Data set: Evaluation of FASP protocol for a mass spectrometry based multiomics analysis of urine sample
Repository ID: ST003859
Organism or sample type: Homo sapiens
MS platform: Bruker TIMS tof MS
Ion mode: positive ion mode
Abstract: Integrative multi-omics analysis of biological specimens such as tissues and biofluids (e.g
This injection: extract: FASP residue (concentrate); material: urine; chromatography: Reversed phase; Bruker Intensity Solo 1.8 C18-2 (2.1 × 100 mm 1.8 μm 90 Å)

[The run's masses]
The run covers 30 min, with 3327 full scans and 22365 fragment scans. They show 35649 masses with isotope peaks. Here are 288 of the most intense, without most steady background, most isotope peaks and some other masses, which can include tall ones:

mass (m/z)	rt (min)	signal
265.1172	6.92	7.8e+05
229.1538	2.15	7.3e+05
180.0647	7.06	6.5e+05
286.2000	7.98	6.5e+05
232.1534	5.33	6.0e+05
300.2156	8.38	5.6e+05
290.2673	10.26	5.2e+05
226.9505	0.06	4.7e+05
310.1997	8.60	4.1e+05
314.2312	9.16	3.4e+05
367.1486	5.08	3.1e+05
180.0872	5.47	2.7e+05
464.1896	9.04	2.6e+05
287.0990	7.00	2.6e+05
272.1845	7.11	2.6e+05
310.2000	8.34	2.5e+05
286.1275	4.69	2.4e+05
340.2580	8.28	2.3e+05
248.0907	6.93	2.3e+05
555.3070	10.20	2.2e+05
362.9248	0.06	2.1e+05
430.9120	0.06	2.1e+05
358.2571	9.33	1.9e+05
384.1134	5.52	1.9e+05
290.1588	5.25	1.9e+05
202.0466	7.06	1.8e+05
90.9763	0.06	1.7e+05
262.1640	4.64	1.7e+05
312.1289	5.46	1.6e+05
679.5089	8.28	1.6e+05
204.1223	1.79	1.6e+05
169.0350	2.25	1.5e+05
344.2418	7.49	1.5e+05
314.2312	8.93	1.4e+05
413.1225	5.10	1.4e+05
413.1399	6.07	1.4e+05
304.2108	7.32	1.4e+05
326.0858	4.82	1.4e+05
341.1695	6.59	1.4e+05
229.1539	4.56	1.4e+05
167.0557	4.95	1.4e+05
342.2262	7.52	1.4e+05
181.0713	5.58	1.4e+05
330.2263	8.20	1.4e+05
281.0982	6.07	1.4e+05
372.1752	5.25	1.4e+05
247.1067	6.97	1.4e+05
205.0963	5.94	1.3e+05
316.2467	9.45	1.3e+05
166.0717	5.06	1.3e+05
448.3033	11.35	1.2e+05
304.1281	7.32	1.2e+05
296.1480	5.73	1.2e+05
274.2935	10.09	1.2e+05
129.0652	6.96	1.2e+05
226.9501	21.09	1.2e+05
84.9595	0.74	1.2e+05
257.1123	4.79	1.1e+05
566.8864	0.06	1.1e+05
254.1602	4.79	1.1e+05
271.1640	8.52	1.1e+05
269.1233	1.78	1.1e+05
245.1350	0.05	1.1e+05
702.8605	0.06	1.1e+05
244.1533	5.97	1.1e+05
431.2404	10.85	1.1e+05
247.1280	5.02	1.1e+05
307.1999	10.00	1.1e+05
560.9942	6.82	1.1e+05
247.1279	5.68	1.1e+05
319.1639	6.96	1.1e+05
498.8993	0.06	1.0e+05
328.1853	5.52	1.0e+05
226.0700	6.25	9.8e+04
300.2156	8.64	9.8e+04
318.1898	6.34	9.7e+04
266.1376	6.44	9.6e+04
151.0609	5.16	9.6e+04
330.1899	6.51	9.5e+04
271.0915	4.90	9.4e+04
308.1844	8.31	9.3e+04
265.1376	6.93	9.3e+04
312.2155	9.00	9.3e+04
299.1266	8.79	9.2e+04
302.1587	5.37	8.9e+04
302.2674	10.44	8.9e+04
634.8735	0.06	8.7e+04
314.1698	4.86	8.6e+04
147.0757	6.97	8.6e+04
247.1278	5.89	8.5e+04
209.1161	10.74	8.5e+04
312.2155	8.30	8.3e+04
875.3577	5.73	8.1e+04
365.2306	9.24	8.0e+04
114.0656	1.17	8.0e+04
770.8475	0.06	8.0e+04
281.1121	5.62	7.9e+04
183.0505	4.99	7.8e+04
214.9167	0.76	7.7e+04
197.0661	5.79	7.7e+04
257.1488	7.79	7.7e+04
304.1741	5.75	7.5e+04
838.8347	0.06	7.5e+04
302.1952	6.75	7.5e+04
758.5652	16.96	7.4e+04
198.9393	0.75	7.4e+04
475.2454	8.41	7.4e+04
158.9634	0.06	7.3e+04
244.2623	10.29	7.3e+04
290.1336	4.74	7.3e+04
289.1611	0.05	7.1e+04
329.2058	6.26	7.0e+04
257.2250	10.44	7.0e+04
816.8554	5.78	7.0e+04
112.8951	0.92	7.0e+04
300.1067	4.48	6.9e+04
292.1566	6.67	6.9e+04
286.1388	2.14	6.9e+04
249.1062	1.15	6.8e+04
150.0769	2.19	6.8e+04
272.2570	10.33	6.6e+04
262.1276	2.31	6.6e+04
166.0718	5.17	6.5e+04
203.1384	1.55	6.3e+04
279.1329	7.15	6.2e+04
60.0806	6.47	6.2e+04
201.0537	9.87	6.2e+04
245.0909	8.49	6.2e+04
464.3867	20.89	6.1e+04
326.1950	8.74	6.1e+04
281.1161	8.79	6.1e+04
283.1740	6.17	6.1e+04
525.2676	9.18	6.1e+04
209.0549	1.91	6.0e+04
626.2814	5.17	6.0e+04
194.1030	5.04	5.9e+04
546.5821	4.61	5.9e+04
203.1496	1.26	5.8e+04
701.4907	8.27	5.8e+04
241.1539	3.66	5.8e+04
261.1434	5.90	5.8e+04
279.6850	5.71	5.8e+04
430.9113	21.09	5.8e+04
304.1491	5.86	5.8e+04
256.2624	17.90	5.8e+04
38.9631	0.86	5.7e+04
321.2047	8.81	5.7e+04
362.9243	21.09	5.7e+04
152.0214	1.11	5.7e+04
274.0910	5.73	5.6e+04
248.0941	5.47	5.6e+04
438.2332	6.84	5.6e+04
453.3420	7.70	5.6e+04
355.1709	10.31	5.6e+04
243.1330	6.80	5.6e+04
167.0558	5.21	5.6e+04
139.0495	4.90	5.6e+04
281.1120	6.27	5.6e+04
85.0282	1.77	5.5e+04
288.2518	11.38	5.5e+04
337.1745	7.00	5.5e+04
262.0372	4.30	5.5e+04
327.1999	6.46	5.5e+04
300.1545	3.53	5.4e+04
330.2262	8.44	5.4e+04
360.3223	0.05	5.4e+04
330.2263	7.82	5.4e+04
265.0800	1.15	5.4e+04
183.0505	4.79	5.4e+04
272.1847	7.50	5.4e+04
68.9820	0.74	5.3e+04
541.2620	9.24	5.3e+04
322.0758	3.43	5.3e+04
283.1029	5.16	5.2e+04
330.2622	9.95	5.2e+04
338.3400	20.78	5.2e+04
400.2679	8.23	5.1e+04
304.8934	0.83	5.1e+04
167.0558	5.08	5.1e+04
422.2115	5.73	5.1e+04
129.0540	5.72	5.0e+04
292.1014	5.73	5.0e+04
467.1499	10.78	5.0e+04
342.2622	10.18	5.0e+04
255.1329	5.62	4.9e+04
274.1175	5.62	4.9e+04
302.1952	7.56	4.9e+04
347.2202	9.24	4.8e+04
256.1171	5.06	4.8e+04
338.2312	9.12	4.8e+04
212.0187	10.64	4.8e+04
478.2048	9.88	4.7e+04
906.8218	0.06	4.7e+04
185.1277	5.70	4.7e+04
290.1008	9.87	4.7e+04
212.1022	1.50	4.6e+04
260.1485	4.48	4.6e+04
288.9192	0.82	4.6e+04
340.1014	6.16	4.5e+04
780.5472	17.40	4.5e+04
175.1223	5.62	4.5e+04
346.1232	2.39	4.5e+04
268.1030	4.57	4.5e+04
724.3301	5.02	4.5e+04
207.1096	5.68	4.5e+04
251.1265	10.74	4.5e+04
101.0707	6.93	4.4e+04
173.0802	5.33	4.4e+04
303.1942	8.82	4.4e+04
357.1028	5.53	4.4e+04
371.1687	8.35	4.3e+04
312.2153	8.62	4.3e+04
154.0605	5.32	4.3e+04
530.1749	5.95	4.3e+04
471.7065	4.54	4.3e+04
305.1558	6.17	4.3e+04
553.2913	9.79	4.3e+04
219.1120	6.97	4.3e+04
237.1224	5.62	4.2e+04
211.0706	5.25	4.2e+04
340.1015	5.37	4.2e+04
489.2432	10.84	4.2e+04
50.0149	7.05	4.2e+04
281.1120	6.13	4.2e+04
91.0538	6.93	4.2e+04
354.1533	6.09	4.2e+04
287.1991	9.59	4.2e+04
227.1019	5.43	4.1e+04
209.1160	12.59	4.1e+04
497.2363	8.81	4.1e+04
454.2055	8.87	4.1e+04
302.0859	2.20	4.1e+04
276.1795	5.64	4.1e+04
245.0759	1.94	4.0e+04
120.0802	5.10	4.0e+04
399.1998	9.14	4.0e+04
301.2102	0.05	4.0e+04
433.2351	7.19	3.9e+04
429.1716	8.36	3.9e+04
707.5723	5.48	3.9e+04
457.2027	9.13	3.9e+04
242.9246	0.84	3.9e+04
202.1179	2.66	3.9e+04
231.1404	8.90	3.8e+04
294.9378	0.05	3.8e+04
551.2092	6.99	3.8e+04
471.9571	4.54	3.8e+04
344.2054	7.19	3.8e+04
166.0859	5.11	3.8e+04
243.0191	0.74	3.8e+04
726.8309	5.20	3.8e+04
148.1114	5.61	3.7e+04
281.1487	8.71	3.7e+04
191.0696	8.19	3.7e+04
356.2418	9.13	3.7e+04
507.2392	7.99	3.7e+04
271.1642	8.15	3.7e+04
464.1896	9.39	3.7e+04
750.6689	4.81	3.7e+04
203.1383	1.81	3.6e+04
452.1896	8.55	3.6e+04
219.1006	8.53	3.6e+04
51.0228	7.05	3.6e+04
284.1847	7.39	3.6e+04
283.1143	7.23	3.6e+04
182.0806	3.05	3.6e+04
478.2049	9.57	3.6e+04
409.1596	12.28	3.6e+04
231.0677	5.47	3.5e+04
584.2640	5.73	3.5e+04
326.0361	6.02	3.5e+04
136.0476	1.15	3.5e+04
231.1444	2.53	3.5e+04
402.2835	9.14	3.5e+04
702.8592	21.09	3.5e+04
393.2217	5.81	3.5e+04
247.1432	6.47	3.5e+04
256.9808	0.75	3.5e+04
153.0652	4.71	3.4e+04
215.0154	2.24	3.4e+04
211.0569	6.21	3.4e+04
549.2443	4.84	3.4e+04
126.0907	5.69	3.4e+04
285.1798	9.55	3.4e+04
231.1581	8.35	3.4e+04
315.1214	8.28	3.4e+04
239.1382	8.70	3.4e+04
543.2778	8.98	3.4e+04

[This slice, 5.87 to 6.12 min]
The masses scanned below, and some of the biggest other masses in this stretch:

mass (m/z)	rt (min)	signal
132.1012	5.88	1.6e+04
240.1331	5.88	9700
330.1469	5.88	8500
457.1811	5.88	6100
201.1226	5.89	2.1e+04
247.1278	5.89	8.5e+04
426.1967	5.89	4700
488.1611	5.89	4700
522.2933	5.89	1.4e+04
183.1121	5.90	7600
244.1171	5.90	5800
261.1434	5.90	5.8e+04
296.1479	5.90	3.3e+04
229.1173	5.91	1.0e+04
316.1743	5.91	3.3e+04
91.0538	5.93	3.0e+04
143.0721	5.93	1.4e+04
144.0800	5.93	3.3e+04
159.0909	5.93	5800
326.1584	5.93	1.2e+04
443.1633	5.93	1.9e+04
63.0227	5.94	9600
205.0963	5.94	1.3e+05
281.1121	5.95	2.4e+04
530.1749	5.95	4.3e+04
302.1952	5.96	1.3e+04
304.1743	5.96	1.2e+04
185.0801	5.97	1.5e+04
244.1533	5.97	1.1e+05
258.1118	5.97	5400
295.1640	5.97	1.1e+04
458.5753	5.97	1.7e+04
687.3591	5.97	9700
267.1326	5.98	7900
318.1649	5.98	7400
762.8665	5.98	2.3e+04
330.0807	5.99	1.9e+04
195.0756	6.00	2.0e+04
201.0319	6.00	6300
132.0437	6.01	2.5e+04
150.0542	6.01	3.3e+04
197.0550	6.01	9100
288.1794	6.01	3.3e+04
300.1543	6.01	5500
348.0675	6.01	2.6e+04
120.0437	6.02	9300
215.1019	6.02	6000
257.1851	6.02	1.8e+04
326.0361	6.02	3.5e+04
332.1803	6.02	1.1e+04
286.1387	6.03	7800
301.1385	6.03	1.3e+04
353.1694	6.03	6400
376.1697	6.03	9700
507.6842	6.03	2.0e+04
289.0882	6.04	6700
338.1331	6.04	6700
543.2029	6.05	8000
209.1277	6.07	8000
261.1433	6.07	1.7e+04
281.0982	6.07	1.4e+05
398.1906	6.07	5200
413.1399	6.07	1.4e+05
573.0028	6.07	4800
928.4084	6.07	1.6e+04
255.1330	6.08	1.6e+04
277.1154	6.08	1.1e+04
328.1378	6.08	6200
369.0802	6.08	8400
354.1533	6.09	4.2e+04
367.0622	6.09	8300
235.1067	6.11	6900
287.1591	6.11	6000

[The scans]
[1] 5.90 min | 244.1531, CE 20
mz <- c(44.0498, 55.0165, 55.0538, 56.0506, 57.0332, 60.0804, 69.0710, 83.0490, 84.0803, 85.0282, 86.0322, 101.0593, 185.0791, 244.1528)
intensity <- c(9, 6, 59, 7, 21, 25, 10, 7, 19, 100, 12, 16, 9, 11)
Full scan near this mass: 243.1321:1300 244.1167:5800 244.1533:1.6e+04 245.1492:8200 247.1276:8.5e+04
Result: Level 3: CAR 5:1 | C12H21NO4 | [M+H]+.
Peaks: 44.0498 = C2H6N+; 55.0538 = C4H7+; 57.0332 = C3H5O+; 60.0804 = C3H10N+; 83.0490 = C5H7O+; 84.0803 = C5H10N+; 85.0282 = C4H5O2+; 101.0593 = C5H9O2+; 185.0791 = C9H13O4+ loss of C3H9N; 244.1528 = precursor

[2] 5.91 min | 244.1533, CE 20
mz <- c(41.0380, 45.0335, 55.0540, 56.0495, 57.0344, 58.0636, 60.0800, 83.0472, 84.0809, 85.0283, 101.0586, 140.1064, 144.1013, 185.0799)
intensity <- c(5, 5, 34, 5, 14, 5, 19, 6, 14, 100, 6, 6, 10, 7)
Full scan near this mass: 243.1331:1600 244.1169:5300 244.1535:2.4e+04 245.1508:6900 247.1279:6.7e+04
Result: CAR 5:1, C12H21NO4, [M+H]+; acylcarnitine by its class-specific fragments.
Peaks: 41.0380 = C3H5+; 45.0335 = C2H5O+; 55.0540 = C4H7+; 56.0495 = C3H6N+; 60.0800 = C3H10N+; 84.0809 = C5H10N+; 85.0283 = C4H5O2+; 101.0586 = C5H9O2+; 140.1064 = C8H14NO+; 144.1013 = C7H14NO2+; 185.0799 = C9H13O4+ loss of C3H9N

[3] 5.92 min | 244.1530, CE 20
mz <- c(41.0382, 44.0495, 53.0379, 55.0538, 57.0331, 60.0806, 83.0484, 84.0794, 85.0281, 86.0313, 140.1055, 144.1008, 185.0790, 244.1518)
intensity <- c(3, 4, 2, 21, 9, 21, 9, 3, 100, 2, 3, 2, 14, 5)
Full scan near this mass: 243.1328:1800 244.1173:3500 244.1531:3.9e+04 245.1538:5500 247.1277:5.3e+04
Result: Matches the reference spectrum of CAR 5:1: C12H22NO4, ion [M]+. Class: acylcarnitine.
Peaks: 55.0538 = C4H7+; 57.0331 = C3H5O+; 60.0806 = C3H10N+; 83.0484 = C5H7O+; 85.0281 = C4H5O2+; 144.1008 = C7H14NO2+; 244.1518 = precursor

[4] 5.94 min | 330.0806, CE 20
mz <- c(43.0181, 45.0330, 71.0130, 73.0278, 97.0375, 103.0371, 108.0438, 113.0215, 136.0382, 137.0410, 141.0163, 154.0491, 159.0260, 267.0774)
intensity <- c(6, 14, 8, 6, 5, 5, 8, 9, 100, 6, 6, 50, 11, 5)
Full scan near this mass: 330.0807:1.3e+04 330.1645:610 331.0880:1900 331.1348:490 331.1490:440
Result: Ion formula C13H16NO9+; adduct and structure open. Class: Organooxygen compounds.
Peaks: 43.0181 = C2H3O+; 45.0330 = C2H5O+; 71.0130 = C3H3O2+; 73.0278 = C3H5O2+; 108.0438 = C6H6NO+; 136.0382 = C7H6NO2+; 154.0491 = C7H8NO3+

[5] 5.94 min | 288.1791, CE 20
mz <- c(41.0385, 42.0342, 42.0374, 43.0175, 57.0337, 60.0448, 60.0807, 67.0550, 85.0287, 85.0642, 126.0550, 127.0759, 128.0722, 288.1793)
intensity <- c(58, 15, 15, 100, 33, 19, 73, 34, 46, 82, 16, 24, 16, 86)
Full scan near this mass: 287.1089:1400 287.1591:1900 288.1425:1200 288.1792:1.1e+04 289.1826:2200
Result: Level 3: CAR 7:1;O | C14H25NO5 | [M+H]+.
Peaks: 41.0385 = C3H5+; 42.0342 = C2H4N+; 43.0175 = C2H3O+; 57.0337 = C3H5O+; 60.0448 = C2H6NO+; 60.0807 = C3H10N+; 85.0287 = C4H5O2+; 85.0642 = C5H9O+; 126.0550 = C6H8NO2+; 288.1793 = precursor

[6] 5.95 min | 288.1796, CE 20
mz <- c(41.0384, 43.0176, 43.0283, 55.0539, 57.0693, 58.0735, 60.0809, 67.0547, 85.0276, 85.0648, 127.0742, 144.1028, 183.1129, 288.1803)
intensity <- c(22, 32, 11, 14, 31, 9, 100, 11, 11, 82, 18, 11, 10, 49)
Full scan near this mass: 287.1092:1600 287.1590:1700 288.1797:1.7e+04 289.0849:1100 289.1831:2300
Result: Tentative composition C14H26NO5+.
Peaks: 41.0384 = C3H5+; 43.0176 = C2H3O+; 55.0539 = C4H7+; 57.0693 = C4H9+; 60.0809 = C3H10N+; 67.0547 = C5H7+; 85.0276 = C4H5O2+; 85.0648 = C5H9O+; 127.0742 = C7H11O2+; 288.1803 = precursor

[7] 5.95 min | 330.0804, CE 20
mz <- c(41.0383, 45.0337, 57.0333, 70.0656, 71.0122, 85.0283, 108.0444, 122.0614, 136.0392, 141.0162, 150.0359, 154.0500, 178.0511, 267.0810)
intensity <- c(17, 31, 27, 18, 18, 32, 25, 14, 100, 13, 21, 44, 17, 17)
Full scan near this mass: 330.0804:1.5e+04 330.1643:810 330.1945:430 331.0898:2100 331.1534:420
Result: Ion formula C13H16NO9+; adduct and structure open.
Peaks: 41.0383 = C3H5+; 45.0337 = C2H5O+; 57.0333 = C3H5O+; 70.0656 = C4H8N+; 71.0122 = C3H3O2+; 85.0283 = C4H5O2+; 108.0444 = C6H6NO+; 136.0392 = C7H6NO2+; 154.0500 = C7H8NO3+

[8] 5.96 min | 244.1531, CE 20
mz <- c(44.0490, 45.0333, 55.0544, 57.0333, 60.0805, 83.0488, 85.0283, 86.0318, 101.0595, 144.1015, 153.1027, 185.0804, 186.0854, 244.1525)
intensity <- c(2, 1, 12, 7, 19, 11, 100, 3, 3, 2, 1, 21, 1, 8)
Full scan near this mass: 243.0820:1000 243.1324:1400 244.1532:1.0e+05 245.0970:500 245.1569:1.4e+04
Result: [M]+ of CAR 5:1, C12H22NO4; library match, given at the level the spectrum supports. Belongs to acylcarnitine.
Peaks: 55.0544 = C4H7+; 57.0333 = C3H5O+; 60.0805 = C3H10N+; 83.0488 = C5H7O+; 85.0283 = C4H5O2+; 101.0595 = C5H9O2+; 144.1015 = C7H14NO2+; 185.0804 = C9H13O4+ loss of C3H9N; 244.1525 = precursor

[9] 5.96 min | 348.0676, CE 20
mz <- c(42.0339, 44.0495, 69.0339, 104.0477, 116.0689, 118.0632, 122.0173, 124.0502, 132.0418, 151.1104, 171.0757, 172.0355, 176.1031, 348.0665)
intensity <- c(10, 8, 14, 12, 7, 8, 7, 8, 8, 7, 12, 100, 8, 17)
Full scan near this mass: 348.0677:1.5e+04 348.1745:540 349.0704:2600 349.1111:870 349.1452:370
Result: Mass differences fit C6H8O6 to 172.0355. Low-mass fragments fit 171.0757 C7H11N2O3+, 124.0502 C5H6N3O+, 44.0495 C2H6N+, 42.0339 C2H4N+.

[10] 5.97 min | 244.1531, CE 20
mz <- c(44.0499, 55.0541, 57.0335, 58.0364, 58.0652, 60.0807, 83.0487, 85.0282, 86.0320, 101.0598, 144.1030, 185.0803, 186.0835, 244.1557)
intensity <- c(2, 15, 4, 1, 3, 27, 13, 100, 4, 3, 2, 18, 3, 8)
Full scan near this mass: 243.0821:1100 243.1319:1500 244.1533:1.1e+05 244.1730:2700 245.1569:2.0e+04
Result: Ion formula C12H22NO4+; adduct and structure open. Class: Fatty Acyls.
Peaks: 55.0541 = C4H7+; 60.0807 = C3H10N+; 83.0487 = C5H7O+; 85.0282 = C4H5O2+; 185.0803 = C9H13O4+ loss of C3H9N; 244.1557 = precursor

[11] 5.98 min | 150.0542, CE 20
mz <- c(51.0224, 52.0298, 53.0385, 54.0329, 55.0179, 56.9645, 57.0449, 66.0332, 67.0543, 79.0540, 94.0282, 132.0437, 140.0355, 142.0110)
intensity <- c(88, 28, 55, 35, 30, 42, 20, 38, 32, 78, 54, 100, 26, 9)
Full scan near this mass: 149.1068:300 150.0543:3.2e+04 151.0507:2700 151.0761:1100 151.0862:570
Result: Tentative composition C8H8NO2+.
Peaks: 51.0224 = C4H3+ loss of C4H5NO2; 53.0385 = C4H5+ loss of C4H3NO2; 54.0329 = C3H4N+ loss of C5H4O2; 55.0179 = C3H3O+ loss of C5H5NO; 66.0332 = C4H4N+ loss of C4H4O2; 67.0543 = C5H7+ loss of C3HNO2; 79.0540 = C6H7+ loss of C2HNO2; 94.0282 = C5H4NO+ loss of C3H4O; 132.0437 = C8H6NO+ loss of H2O

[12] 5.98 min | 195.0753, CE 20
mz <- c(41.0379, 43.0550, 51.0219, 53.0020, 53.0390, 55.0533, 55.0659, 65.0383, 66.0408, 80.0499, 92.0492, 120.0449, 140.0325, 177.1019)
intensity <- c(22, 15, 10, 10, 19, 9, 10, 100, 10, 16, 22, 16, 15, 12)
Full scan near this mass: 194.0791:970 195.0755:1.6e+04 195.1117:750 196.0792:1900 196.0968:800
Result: Tentatively 4-Aminohippuric acid, Nc1ccc(C(=O)NCC(=O)O)cc1 (C9H10N2O3, [M+H]+).
Chance of each structure for C9H10N2O3 [M+H]+: 4-Aminohippuric acid, Nc1ccc(C(=O)NCC(=O)O)cc1 (62%); Cc1ccnc(C(=O)OC(=O)CN)c1 (5%); 2-Aminohippuric acid, Nc1ccccc1C(=O)NCC(=O)O (5%); something else (28%)
Peaks: 41.0379 = C3H5+; 43.0550 = C3H7+; 51.0219 = C4H3+; 53.0020 = C3HO+; 53.0390 = C4H5+; 55.0533 = C4H7+; 65.0383 = C5H5+; 80.0499 = C5H6N+; 92.0492 = C6H6N+

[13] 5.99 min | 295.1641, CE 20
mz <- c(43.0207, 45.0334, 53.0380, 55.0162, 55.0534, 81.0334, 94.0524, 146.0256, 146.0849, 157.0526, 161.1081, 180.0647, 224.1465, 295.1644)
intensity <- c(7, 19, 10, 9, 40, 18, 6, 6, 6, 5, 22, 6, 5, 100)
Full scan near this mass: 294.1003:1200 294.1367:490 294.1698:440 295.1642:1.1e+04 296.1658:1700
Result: Low-mass fragments fit 81.0334 C5H5O+, 55.0534 C4H7+, 53.0380 C4H5+, 45.0334 C2H5O+.

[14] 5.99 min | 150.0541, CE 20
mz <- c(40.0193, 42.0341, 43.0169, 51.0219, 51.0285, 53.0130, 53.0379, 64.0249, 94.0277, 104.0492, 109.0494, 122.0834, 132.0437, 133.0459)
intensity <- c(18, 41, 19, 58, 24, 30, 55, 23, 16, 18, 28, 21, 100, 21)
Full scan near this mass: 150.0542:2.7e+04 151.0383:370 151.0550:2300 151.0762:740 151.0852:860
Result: Tentative composition C8H8NO2+.
Peaks: 42.0341 = C2H4N+; 43.0169 = C2H3O+; 51.0219 = C4H3+ loss of C4H5NO2; 53.0379 = C4H5+ loss of C4H3NO2; 94.0277 = C5H4NO+ loss of C3H4O; 104.0492 = C7H6N+ loss of CH2O2; 132.0437 = C8H6NO+ loss of H2O

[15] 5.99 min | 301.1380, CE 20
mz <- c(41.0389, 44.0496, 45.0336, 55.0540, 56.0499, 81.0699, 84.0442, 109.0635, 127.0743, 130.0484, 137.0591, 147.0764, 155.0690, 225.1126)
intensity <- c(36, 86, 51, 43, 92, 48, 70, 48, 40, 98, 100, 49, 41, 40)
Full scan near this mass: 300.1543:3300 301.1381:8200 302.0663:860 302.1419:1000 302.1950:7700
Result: Tentative composition C13H21N2O6+. Class: Carboxylic acids and derivatives.
Peaks: 41.0389 = C3H5+; 44.0496 = C2H6N+; 45.0336 = C2H5O+; 55.0540 = C4H7+; 56.0499 = C3H6N+; 81.0699 = C6H9+; 84.0442 = C4H6NO+; 109.0635 = C7H9O+; 127.0743 = C7H11O2+; 130.0484 = C5H8NO3+; 137.0591 = C8H9O2+; 147.0764 = C5H11N2O3+; 155.0690 = C8H11O3+

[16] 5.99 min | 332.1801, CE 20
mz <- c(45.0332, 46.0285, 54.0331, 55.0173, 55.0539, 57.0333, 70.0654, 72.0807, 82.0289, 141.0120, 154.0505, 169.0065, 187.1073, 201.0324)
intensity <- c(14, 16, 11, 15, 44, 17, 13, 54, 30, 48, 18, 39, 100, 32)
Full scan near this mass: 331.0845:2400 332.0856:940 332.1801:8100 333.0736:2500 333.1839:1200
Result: Likely formula C14H25N3O6 ([M+H]+, ion C14H26N3O6+).
Peaks: 45.0332 = C2H5O+; 46.0285 = CH4NO+; 54.0331 = C3H4N+; 55.0173 = C3H3O+; 55.0539 = C4H7+; 57.0333 = C3H5O+; 70.0654 = C4H8N+; 72.0807 = C4H10N+; 82.0289 = C4H4NO+; 187.1073 = C8H15N2O3+

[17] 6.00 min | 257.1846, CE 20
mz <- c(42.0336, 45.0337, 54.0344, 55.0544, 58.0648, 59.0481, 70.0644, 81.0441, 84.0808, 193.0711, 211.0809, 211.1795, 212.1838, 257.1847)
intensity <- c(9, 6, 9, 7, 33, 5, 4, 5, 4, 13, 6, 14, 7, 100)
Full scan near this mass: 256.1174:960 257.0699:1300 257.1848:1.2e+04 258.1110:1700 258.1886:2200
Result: Tentative composition C13H25N2O3+.
Peaks: 42.0336 = C2H4N+; 45.0337 = C2H5O+; 54.0344 = C3H4N+; 55.0544 = C4H7+; 58.0648 = C3H8N+; 59.0481 = C3H7O+; 70.0644 = C4H8N+; 81.0441 = C4H5N2+; 84.0808 = C5H10N+; 211.1795 = C12H23N2O+ loss of CH2O2; 257.1847 = precursor

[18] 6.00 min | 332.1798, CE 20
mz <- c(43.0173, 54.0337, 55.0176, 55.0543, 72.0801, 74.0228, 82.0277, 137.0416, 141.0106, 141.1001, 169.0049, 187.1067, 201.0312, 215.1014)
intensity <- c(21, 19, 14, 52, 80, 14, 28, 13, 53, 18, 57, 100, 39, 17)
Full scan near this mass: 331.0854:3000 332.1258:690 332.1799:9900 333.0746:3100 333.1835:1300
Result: Likely formula C14H25N3O6 ([M+H]+, ion C14H26N3O6+).
Peaks: 43.0173 = C2H3O+; 54.0337 = C3H4N+; 55.0176 = C3H3O+; 55.0543 = C4H7+; 72.0801 = C4H10N+; 74.0228 = C2H4NO2+; 82.0277 = C4H4NO+; 187.1067 = C8H15N2O3+; 215.1014 = C9H15N2O4+

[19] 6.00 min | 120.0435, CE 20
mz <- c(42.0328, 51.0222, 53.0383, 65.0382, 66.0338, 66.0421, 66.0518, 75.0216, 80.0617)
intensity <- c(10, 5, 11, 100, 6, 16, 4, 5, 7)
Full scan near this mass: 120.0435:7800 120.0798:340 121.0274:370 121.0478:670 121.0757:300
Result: Ion formula C7H6NO+; adduct and structure open. May be an in-source fragment.
Peaks: 51.0222 = C4H3+ loss of C3H3NO; 53.0383 = C4H5+ loss of C3HNO; 65.0382 = C5H5+ loss of C2HNO; 66.0338 = C4H4N+ loss of C3H2O

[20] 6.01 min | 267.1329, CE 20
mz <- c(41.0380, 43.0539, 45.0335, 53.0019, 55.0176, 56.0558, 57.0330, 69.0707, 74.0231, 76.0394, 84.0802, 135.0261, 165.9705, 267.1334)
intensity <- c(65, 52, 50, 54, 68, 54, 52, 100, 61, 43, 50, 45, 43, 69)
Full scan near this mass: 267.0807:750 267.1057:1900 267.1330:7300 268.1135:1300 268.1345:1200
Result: Tentative composition C13H19N2O4+. The call may need more than this one scan.

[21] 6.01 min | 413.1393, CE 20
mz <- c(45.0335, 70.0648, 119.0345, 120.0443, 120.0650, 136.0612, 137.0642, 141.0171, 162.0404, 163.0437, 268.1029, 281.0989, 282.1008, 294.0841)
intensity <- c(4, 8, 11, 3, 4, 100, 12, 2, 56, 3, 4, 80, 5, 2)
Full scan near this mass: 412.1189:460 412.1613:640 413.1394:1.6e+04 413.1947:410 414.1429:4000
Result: Tentative: N6-Threonylcarbamoyladenosine (C15H20N6O8, [M+H]+), CC(O)C(NC(=O)Nc1ncnc2c1ncn2C1OC(CO)C(O)C1O)C(=O)O, or a close isomer. Class: Purine nucleosides.
Peaks: 119.0345 = C5H3N4+; 120.0650 = C4H10NO3+; 136.0612 = C5H6N5+; 162.0404 = C6H4N5O+; 281.0989 = C10H13N6O4+

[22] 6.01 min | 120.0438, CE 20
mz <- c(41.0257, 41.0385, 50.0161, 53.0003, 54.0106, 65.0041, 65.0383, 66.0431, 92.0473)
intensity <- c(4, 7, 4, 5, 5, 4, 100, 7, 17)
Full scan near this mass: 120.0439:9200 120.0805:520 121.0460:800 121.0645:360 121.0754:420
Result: [M+H-H2O]+ of C7H7NO2, probably 2-Aminobenzoic acid, Nc1ccccc1C(=O)O. A better scan would help confirm this.
Chance of each structure for C7H7NO2 [M+H-H2O]+: 2-Aminobenzoic acid, Nc1ccccc1C(=O)O (88%); something else (12%)
Peaks: 65.0383 = C5H5+ loss of C2HNO

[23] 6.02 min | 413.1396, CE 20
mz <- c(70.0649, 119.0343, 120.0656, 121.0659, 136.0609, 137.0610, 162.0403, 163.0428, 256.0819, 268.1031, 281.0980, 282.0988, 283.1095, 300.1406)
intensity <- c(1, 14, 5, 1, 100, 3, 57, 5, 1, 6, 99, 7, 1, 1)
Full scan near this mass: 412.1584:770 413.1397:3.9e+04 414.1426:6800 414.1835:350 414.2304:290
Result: Formula C15H20N6O8, ion [M+H]+. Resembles N6-Threonylcarbamoyladenosine (CC(O)C(NC(=O)Nc1ncnc2c1ncn2C1OC(CO)C(O)C1O)C(=O)O) but not peak for peak; possibly an isomer. Compound class: Purine nucleosides.
Peaks: 120.0656 = C4H10NO3+; 162.0403 = C6H4N5O+; 281.0980 = C10H13N6O4+

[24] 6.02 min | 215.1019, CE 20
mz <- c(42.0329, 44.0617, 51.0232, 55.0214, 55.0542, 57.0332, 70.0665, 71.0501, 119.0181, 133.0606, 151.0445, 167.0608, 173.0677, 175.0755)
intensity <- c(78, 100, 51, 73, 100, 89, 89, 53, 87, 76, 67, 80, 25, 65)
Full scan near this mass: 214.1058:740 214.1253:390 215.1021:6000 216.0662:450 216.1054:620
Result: Comes out with scan 18, which has this ion among its fragments, so it may be a piece broken off in the ion source. From this scan alone: Formula candidates: C9H15N2O4+ 0.29. Low-mass fragments fit 57.0332 C3H5O+, 55.0542 C4H7+, 51.0232 C4H3+.

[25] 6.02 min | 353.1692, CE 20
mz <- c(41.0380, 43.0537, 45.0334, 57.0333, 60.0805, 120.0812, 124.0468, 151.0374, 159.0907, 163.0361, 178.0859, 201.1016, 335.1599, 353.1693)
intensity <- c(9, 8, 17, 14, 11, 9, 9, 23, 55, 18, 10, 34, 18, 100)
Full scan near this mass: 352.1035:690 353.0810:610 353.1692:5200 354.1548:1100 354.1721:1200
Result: Mass differences fit H2O to 335.1599. Low-mass fragments fit 159.0907 C10H11N2+, 60.0805 C3H10N+, 57.0333 C3H5O+, 45.0334 C2H5O+, 43.0537 C3H7+, 41.0380 C3H5+. Often a marker: 159.0907 (tryptophan immonium); isomers are possible.

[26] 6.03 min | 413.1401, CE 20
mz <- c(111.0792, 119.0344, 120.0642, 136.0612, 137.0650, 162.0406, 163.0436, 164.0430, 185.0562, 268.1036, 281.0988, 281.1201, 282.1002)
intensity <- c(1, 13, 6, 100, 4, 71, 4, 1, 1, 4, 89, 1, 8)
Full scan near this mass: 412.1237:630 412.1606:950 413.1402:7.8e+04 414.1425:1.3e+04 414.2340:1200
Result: Formula C15H20N6O8, ion [M+H]+. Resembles N6-Threonylcarbamoyladenosine (OC(=O)C(NC(=O)Nc1ncnc2c1ncn2C1OC(CO)C(O)C1O)C(C)O) but not peak for peak; possibly an isomer.
Peaks: 119.0344 = C5H3N4+; 120.0642 = C4H10NO3+; 136.0612 = C5H6N5+; 162.0406 = C6H4N5O+; 281.0988 = C10H13N6O4+

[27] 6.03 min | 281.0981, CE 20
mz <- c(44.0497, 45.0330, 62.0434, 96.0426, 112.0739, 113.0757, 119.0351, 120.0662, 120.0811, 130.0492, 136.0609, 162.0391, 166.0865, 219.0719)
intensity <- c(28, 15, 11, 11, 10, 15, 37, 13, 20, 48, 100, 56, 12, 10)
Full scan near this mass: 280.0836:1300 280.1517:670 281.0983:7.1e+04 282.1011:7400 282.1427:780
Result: Elutes with scan 21, which has this ion among its fragments, so it may be a piece formed before the scan. Without that clue: Ion formula C10H13N6O4+; adduct and structure open.
Chance of each structure for C10H12N6O4 [M+H]+: 3-hydroxy-2-(7H-purin-6-ylcarbamoylamino)butanoic acid, CC(O)C(NC(=O)Nc1ncnc2nc[nH]c12)C(=O)O (29%); 5-(6-aminopurin-9-yl)-3,4-dihydroxyoxolane-2-carboxamide, NC(=O)C1OC(n2cnc3c(N)ncnc32)C(O)C1O (15%); 2-(6-diazenylpurin-9-yl)-5-(hydroxymethyl)oxolane-3,4-diol, N=Nc1ncnc2c1ncn2C1OC(CO)C(O)C1O (4%); CC(O)C(NC(=O)Nc1ncnc2[nH]ncc12)C(=O)O (4%); something else (48%)
Peaks: 44.0497 = C2H6N+; 45.0330 = C2H5O+; 119.0351 = C5H3N4+; 130.0492 = C5H8NO3+

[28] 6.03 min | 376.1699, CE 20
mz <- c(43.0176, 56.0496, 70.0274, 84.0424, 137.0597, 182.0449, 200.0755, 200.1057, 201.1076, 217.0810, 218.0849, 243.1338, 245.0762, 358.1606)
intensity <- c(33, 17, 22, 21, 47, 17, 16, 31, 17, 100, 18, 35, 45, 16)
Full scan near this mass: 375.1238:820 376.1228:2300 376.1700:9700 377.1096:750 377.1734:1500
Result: Tentative composition C15H26N3O8+.
Chance of each structure for C15H25N3O8 [M+H]+: Glu-Asp-Leu, CC(C)CC(NC(=O)C(CC(=O)O)NC(=O)C(N)CCC(=O)O)C(=O)O (10%); Asp-Glu-Leu, CC(C)CC(NC(=O)C(CCC(=O)O)NC(=O)C(N)CC(=O)O)C(=O)O (6%); Glu-Asp-Ile, CCC(C)C(NC(=O)C(CC(=O)O)NC(=O)C(N)CCC(=O)O)C(=O)O (4%); Asp-Glu-Ile, CCC(C)C(NC(=O)C(CCC(=O)O)NC(=O)C(N)CC(=O)O)C(=O)O (3%); something else (77%)
Peaks: 43.0176 = C2H3O+; 56.0496 = C3H6N+; 137.0597 = C8H9O2+; 182.0449 = C8H8NO4+; 200.0755 = C5H14NO7+; 200.1057 = C13H14NO+; 217.0810 = C8H13N2O5+; 243.1338 = C11H19N2O4+; 245.0762 = C9H13N2O6+; 358.1606 = C15H24N3O7+ loss of H2O

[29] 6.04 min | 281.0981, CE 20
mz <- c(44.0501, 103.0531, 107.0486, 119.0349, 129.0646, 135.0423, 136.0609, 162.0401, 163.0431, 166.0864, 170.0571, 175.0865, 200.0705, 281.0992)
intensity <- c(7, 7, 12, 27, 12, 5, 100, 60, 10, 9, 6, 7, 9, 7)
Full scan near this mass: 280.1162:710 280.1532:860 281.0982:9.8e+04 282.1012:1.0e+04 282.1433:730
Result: Comes out with scan 21, whose fragments include this mass, so it may be a piece broken off in the ion source. Without that clue: Likely formula C10H12N6O4 ([M+H]+, ion C10H13N6O4+).
Chance of each structure for C10H12N6O4 [M+H]+: 3-hydroxy-2-(7H-purin-6-ylcarbamoylamino)butanoic acid, CC(O)C(NC(=O)Nc1ncnc2nc[nH]c12)C(=O)O (18%); 5-(6-aminopurin-9-yl)-3,4-dihydroxyoxolane-2-carboxamide, NC(=O)C1OC(n2cnc3c(N)ncnc32)C(O)C1O (5%); something else (77%)
Peaks: 44.0501 = C2H6N+; 119.0349 = C5H3N4+; 129.0646 = C5H9N2O2+; 162.0401 = C6H4N5O+; 281.0992 = precursor

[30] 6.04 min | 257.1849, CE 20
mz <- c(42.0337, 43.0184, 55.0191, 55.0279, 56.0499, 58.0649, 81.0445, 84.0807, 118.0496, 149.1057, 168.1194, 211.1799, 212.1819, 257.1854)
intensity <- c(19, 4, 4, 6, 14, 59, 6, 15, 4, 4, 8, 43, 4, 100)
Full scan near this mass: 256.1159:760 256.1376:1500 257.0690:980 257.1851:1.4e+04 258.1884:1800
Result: Ion formula C13H25N2O3+; adduct and structure open.
Peaks: 42.0337 = C2H4N+; 43.0184 = C2H3O+; 55.0279 = C2H3N2+; 56.0499 = C3H6N+; 58.0649 = C3H8N+; 81.0445 = C4H5N2+; 84.0807 = C5H10N+; 118.0496 = C4H8NO3+; 211.1799 = C12H23N2O+ loss of CH2O2; 257.1854 = precursor

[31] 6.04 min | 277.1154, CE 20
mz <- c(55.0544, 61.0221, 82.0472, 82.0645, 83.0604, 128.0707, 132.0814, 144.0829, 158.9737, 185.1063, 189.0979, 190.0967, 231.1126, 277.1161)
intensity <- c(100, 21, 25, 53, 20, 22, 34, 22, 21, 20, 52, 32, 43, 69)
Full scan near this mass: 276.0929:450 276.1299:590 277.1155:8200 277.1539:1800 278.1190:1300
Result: Low-mass fragments fit 128.0707 C6H10NO2+, 83.0604 C4H7N2+, 82.0645 C5H8N+, 55.0544 C4H7+.

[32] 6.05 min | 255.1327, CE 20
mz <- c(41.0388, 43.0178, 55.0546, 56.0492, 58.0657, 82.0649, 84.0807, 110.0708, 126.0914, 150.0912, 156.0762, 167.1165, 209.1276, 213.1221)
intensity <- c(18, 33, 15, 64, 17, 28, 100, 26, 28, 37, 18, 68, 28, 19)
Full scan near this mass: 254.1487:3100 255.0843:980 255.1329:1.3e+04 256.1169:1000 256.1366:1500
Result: Ion formula C12H19N2O4+; adduct and structure open.
Peaks: 41.0388 = C3H5+; 43.0178 = C2H3O+; 55.0546 = C4H7+; 56.0492 = C3H6N+; 58.0657 = C3H8N+; 82.0649 = C5H8N+; 84.0807 = C5H10N+; 126.0914 = C7H12NO+; 150.0912 = C9H12NO+; 167.1165 = C9H15N2O+ loss of C3H4O3; 209.1276 = C11H17N2O2+ loss of CH2O2; 213.1221 = C10H17N2O3+ loss of C2H2O

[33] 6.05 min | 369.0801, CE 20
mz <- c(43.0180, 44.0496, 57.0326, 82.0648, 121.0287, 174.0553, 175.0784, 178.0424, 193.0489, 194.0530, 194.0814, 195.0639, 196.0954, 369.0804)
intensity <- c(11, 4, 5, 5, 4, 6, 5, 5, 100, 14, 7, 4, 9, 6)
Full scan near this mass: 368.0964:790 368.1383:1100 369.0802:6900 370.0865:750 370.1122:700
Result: Tentative composition C16H17O10+.
Chance of each structure for C16H16O10 [M+H]+: Cc1cc(=O)oc2c(OC3OC(C(=O)O)C(O)C(O)C3O)c(O)ccc12 (14%); O=C(O)C1OC(Oc2ccc3cc(CO)oc(=O)c3c2)C(O)C(O)C1O (4%); something else (82%)
Peaks: 43.0180 = C2H3O+; 57.0326 = C3H5O+; 121.0287 = C7H5O2+; 193.0489 = C10H9O4+; 195.0639 = C10H11O4+; 369.0804 = precursor

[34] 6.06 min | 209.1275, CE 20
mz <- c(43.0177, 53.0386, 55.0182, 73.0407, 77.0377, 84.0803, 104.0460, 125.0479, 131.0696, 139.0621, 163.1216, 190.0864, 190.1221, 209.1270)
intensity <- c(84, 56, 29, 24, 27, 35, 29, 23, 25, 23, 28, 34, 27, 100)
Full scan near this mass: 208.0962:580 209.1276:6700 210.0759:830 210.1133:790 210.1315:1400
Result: Elutes with scan 32, whose fragments include this mass, so it may be a piece broken off in the ion source. Without that clue: Ion formula C11H17N2O2+; adduct and structure open.
Peaks: 43.0177 = C2H3O+; 53.0386 = C4H5+; 55.0182 = C3H3O+; 77.0377 = C6H5+; 84.0803 = C5H10N+; 139.0621 = C7H9NO2+•; 163.1216 = C10H15N2+ loss of CH2O2; 209.1270 = precursor

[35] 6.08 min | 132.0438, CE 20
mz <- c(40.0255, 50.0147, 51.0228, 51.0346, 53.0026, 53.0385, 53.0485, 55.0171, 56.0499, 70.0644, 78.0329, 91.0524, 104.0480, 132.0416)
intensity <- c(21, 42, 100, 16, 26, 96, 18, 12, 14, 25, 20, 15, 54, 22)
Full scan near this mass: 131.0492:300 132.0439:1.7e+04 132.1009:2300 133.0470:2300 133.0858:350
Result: Appears at about the same time as scan 11, which has this ion among its fragments, so it may be a piece formed before the scan. Going by this scan only: Tentative composition C8H6NO+.

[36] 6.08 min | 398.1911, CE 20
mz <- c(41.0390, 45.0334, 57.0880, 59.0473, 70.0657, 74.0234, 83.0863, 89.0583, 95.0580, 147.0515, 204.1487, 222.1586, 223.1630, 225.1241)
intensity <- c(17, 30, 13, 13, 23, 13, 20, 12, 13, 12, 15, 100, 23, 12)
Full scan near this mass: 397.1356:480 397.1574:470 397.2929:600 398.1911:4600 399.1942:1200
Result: Low-mass fragments fit 74.0234 C2H4NO2+, 45.0334 C2H5O+, 41.0390 C3H5+.

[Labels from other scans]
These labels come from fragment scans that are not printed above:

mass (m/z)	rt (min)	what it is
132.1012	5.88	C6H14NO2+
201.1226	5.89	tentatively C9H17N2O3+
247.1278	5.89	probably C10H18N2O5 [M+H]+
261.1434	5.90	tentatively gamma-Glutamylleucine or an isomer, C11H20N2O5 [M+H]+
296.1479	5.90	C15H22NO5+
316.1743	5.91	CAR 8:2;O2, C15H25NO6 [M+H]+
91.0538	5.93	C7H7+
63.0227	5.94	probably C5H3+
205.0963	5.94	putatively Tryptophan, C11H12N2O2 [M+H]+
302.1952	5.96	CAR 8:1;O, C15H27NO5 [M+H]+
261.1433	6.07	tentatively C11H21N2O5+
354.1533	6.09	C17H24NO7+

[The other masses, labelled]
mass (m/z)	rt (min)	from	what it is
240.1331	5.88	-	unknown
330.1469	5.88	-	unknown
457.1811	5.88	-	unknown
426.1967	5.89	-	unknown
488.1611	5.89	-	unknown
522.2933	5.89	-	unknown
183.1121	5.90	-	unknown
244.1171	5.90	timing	probably [M+H-NH3]+ of the molecule that gives 261.1434 (tentatively gamma-Glutamylleucine or an isomer)
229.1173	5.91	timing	probably [M+H-H2O]+ of the molecule that gives 247.1278 (C10H18N2O5)
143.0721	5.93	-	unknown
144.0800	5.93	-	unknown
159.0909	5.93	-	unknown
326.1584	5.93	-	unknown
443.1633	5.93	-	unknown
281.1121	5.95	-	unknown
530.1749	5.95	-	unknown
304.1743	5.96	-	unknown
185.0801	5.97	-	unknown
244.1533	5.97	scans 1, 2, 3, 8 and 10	CAR 5:1, C12H21NO4 [M+H]+
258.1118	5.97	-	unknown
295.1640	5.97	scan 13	unknown
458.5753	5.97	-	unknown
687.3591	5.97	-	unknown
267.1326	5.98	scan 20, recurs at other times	tentatively C13H19N2O4+ (perhaps background, or a peak's tail)
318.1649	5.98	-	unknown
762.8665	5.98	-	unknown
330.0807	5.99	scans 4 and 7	C13H16NO9+
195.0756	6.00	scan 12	tentatively 4-Aminohippuric acid, C9H10N2O3 [M+H]+
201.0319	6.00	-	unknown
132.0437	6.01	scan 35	tentatively C8H6NO+
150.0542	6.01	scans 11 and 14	tentatively C8H8NO2+
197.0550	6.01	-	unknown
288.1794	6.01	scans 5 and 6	CAR 7:1;O, C14H25NO5 [M+H]+
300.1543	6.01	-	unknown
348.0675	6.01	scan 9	unknown
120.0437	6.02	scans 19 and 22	likely 2-Aminobenzoic acid, C7H7NO2 [M+H-H2O]+
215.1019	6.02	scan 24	unknown
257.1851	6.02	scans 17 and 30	tentatively C13H25N2O3+
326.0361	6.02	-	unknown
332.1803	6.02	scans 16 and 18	probably C14H25N3O6 [M+H]+
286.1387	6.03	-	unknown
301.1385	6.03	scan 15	tentatively C13H21N2O6+
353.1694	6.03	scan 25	unknown
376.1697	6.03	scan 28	tentatively C15H26N3O8+
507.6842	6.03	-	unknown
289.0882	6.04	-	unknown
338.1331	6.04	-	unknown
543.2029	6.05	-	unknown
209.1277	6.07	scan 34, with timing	C11H17N2O2+, probably an in-source fragment of the molecule that gives 255.1330 (C12H19N2O4+)
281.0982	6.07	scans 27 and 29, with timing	C10H13N6O4+, probably an in-source fragment of the molecule that gives 413.1399 (tentatively N6-Threonylcarbamoyladenosine or an isomer)
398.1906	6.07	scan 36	unknown
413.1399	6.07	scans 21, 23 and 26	tentatively N6-Threonylcarbamoyladenosine or an isomer, C15H20N6O8 [M+H]+
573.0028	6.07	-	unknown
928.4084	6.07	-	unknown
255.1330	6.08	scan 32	C12H19N2O4+
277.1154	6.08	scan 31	unknown
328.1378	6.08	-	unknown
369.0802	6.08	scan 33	tentatively C16H17O10+
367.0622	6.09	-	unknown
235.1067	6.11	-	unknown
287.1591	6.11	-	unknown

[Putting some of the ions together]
- At 5.89 min, 2 masses probably come from one molecule, C10H18N2O5: 247.1278 [M+H]+ and 229.1173 [M+H-H2O]+.
- At 5.90 min, 2 masses probably come from one molecule, tentatively gamma-Glutamylleucine or an isomer (C11H20N2O5): 261.1434 [M+H]+ and 244.1171 [M+H-NH3]+.
- At 6.07 min, 2 masses probably come from one molecule, tentatively N6-Threonylcarbamoyladenosine or an isomer (C15H20N6O8): 413.1399 [M+H]+ and 281.0982 fragment.